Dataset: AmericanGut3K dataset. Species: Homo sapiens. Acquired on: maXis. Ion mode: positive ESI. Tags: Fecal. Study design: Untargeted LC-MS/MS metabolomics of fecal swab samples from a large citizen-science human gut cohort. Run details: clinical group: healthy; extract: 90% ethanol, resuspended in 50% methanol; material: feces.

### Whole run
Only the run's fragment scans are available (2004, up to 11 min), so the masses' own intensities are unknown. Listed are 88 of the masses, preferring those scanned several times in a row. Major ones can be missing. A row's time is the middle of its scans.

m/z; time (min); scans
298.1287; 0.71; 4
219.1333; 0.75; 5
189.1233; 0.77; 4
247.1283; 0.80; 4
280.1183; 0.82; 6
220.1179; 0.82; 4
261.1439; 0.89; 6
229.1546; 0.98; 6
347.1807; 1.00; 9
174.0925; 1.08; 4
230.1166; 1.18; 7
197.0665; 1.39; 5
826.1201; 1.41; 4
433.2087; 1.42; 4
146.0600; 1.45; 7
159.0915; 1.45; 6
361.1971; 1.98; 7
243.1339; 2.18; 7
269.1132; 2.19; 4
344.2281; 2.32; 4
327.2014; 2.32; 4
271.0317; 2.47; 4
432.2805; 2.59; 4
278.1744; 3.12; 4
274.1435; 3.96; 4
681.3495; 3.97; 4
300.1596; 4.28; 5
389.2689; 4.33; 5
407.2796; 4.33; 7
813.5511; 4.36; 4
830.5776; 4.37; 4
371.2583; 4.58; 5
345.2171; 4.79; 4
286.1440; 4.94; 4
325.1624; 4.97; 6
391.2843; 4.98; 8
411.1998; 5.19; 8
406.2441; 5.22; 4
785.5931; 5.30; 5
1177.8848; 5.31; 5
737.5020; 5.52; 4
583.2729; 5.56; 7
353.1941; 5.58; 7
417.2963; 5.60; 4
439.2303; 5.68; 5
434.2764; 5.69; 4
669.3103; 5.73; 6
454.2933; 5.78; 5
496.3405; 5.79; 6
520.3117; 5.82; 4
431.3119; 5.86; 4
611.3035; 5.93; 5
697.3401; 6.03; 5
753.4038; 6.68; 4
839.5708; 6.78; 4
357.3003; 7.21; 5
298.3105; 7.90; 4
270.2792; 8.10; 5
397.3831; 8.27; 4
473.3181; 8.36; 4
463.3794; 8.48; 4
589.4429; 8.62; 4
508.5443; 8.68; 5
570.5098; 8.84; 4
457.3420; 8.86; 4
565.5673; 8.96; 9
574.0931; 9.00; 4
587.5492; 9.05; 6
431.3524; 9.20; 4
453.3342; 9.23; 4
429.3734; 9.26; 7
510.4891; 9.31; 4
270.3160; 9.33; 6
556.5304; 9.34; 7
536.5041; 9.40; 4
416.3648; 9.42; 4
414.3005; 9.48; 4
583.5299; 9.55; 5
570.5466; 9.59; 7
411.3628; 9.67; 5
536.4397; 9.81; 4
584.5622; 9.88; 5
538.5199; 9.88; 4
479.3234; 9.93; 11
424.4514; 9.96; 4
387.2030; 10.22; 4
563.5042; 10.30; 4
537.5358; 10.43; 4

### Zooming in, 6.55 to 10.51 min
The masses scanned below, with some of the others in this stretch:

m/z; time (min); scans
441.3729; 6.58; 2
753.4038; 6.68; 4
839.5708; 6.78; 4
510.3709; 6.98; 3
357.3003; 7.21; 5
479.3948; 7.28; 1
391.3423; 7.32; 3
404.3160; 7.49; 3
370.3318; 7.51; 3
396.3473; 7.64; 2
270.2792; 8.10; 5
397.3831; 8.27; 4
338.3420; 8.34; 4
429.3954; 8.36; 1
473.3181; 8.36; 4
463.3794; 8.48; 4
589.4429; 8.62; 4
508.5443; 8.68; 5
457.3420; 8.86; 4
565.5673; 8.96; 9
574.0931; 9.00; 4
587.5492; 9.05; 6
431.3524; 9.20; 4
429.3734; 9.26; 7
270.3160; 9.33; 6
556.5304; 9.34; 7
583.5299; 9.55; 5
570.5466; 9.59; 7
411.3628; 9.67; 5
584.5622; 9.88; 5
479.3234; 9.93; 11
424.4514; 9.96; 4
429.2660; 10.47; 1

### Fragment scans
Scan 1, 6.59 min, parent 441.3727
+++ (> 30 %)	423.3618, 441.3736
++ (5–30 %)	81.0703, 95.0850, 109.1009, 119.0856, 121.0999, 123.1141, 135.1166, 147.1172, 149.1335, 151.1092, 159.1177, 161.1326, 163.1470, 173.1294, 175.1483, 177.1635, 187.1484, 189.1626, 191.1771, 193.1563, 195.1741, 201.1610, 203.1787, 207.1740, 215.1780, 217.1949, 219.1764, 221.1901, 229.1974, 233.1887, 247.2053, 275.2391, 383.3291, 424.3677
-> C30H48O2, [M+H]+: Soyaspongenol C or an isomer (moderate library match). C12(C)C=CC(C)(C)CC1C1=CCC3C4(C)CCC(O)C(C)(CO)C4CCC3(C)C1(C)CC2. (Lipids and lipid-like molecules > Prenol lipids).
Annotated peaks: 81.0703 C6H9+; 95.0850 C7H11+; 109.1009 C8H13+; 119.0856 C9H11+; 121.0999 C9H13+; 135.1166 C10H15+; 147.1172 C11H15+; 161.1326 C12H17+; 163.1470 C12H19+; 175.1483 C13H19+; 177.1635 C13H21+; 187.1484 C14H19+; 189.1626 C14H21+; 203.1787 C15H23+; 215.1780 C16H23+; 217.1949 C16H25+; 221.1901 C15H25O+; 233.1887 C16H25O+; 247.2053 C17H27O+; 423.3618 C30H47O+ (H2O lost); 441.3736 C30H49O2+ (precursor)

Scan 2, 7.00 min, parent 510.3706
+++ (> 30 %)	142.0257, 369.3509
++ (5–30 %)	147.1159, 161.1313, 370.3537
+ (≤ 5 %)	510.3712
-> Level 3: C29H52NO4P | [M+H]+ | CC(C)CCCC(C)C1CCC2C3CC=C4CC(OP(=O)(O)OCCN)CCC4(C)C3CCC12C or isomer.
Annotated peaks: 142.0257 C2H9NO4P+; 147.1159 C11H15+; 161.1313 C12H17+; 369.3509 C27H45+; 510.3712 C29H53NO4P+ (precursor)

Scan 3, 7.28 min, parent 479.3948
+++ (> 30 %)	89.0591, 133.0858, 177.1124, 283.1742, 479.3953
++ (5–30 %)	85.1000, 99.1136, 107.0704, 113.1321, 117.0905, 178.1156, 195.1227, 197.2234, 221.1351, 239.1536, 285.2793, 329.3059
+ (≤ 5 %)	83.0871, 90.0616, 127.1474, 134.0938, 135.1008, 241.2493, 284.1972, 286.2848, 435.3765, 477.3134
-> Likely formula C26H54O7 ([M+H]+, ion C26H55O7+). Likely class: Organooxygen compounds.
Ranked candidates for C26H54O7 [M+H]+: 3,6,9,12,15,18-Hexaoxadotriacontan-1-ol, CCCCCCCCCCCCCCOCCOCCOCCOCCOCCOCCO: 47%; not listed: 53%
Annotated peaks: 85.1000 C6H13+; 107.0704 C4H11O3+; 113.1321 C8H17+; 117.0905 C6H13O2+; 135.1008 C6H15O3+; 195.1227 C8H19O5+; 283.1742 C12H27O7+; 479.3953 C26H55O7+ (precursor)

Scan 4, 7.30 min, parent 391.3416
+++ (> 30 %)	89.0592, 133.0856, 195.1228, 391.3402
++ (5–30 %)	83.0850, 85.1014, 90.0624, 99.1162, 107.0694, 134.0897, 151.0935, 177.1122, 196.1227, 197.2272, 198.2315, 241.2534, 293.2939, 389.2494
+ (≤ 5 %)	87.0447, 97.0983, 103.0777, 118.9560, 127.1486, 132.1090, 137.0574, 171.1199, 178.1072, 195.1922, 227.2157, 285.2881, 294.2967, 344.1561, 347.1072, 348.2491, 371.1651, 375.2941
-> Likely formula C22H46O5 ([M+H]+, ion C22H47O5+). Likely class: Organooxygen compounds.
Ranked candidates for C22H46O5 [M+H]+: 2-[2-[2-(2-tetradecoxyethoxy)ethoxy]ethoxy]ethanol, CCCCCCCCCCCCCCOCCOCCOCCOCCO: 48%; not listed: 52%
Annotated peaks: 83.0850 C6H11+; 85.1014 C6H13+; 87.0447 C4H7O2+; 99.1162 C7H15+; 107.0694 C4H11O3+; 195.1228 C8H19O5+; 391.3402 C22H47O5+ (precursor)

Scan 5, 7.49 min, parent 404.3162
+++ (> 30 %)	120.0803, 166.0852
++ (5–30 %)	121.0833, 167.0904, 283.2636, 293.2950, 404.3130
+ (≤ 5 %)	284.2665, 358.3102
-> Putatively Phe-C16:0 (C25H41NO3, [M+H]+): c1ccccc1CC(NC(=O)CCCCCCCCCCCCCCC)C(=O)O The spectrum does not place double bonds or branches.
Annotated peaks: 120.0803 C8H10N+; 166.0852 C9H12NO2+; 358.3102 C24H40NO+ (CH2O2 lost); 404.3130 C25H42NO3+ (precursor)

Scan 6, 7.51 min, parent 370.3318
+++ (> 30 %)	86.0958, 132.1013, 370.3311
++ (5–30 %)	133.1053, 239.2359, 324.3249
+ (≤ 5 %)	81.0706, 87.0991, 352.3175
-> Likely formula C22H43NO3 ([M+H]+, ion C22H44NO3+). Likely class: Carboxylic acids and derivatives.
Annotated peaks: 86.0958 C5H12N+; 132.1013 C6H14NO2+; 239.2359 C16H31O+; 324.3249 C21H42NO+ (CH2O2 lost); 370.3311 C22H44NO3+ (precursor)

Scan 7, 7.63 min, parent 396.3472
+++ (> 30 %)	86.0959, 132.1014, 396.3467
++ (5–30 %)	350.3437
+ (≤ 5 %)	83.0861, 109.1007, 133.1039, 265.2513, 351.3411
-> FA 18:1 amide of leucine, C24H45NO3, [M+H]+ (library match). Double-bond position and branching are not determined. (N-acyl amide).
Annotated peaks: 83.0861 C6H11+; 86.0959 C5H12N+; 109.1007 C8H13+; 132.1014 C6H14NO2+; 265.2513 C18H33O+; 396.3467 C24H46NO3+ (precursor)

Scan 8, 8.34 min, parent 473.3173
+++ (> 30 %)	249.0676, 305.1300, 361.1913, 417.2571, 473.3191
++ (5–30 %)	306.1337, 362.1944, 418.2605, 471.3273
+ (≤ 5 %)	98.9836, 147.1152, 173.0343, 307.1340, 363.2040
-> Likely formula C29H45O3P ([M+H]+, ion C29H46O3P+). Likely class: Benzene and substituted derivatives.
Ranked candidates for C29H45O3P [M+H]+: CC(C)(C)c1ccc(OP(C)(=O)Oc2ccc(C(C)(C)C)cc2C(C)(C)C)c(C(C)(C)C)c1: 25%; bis(2,4-ditert-butylphenyl) methyl phosphite, COP(Oc1ccc(C(C)(C)C)cc1C(C)(C)C)Oc1ccc(C(C)(C)C)cc1C(C)(C)C: 14%; Cc1cc(C(C)(C)C)c(OP(O)Oc2ccc(C(C)(C)C)cc2C(C)(C)C)c(C(C)(C)C)c1: 11%; not listed: 50%
Annotated peaks: 249.0676 C13H14O3P+; 305.1300 C17H22O3P+; 361.1913 C21H30O3P+; 418.2605 C25H39O3P+•; 473.3191 C29H46O3P+ (precursor)

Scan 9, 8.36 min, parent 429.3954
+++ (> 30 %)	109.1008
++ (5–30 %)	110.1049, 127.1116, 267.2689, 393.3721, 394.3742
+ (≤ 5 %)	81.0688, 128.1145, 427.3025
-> Likely formula C26H52O4 ([M+H]+, ion C26H53O4+). Likely class: Fatty Acyls.
Annotated peaks: 81.0688 C6H9+; 109.1008 C8H13+; 127.1116 C8H15O+; 393.3721 C26H49O2+ (2 H2O lost)

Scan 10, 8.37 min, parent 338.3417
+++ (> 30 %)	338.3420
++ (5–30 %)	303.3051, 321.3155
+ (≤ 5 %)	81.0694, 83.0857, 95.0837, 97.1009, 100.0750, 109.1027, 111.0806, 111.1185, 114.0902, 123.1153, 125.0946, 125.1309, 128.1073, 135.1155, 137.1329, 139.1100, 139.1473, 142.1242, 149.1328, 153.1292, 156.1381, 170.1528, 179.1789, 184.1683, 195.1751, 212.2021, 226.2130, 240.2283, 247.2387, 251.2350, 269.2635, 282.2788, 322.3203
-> Likely formula C22H43NO ([M+H]+, ion C22H44NO+). Likely class: Fatty Acyls.
Annotated peaks: 81.0694 C6H9+; 83.0857 C6H11+; 97.1009 C7H13+; 100.0750 C5H10NO+; 111.0806 C7H11O+; 114.0902 C6H12NO+; 128.1073 C7H14NO+; 135.1155 C10H15+; 137.1329 C10H17+; 139.1473 C10H19+; 149.1328 C11H17+; 156.1381 C9H18NO+; 170.1528 C10H20NO+; 179.1789 C13H23+; 184.1683 C11H22NO+; 282.2788 C18H36NO+ (C4H8 lost); 321.3155 C22H41O+ (NH3 lost); 338.3420 C22H44NO+ (precursor)

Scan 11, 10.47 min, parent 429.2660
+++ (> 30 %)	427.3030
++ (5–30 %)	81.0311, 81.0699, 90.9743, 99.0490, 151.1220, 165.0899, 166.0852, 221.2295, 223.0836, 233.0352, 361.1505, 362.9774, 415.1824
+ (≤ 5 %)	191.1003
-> Low-mass fragments fit 151.1220 C9H15N2+, 81.0699 C6H9+.

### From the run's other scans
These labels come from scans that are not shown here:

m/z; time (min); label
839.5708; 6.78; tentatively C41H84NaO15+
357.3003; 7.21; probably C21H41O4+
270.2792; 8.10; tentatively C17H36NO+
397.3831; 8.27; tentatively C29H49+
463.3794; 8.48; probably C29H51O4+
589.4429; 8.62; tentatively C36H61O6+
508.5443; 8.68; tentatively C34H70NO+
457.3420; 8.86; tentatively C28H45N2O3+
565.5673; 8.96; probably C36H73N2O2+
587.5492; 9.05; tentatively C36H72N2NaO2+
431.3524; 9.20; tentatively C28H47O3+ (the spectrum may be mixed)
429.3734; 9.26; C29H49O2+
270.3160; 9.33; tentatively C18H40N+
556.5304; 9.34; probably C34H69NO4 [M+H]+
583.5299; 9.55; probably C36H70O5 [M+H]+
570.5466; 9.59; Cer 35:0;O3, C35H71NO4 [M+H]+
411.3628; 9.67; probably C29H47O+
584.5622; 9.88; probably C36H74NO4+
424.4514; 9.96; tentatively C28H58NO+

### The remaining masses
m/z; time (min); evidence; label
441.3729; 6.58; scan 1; tentatively Soyaspongenol C or an isomer, C30H48O2 [M+H]+
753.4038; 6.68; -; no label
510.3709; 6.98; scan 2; tentatively CC(C)CCCC(C)C1CCC2C3CC=C4CC(OP(=O)(O)OCCN)CCC4(C)C3CCC12C or an isomer, C29H52NO4P [M+H]+
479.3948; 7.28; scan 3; probably C26H54O7 [M+H]+
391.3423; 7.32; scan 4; probably C22H46O5 [M+H]+
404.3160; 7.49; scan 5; putatively Phe-C16:0 or an isomer, C25H41NO3 [M+H]+
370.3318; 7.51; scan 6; probably C22H43NO3 [M+H]+
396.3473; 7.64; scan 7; putatively FA 18:1 amide of leucine, C24H45NO3 [M+H]+
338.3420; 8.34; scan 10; probably C22H43NO [M+H]+
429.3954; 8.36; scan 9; probably C26H52O4 [M+H]+
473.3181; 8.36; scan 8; probably C29H45O3P [M+H]+
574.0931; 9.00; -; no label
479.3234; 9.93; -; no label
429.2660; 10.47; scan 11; no label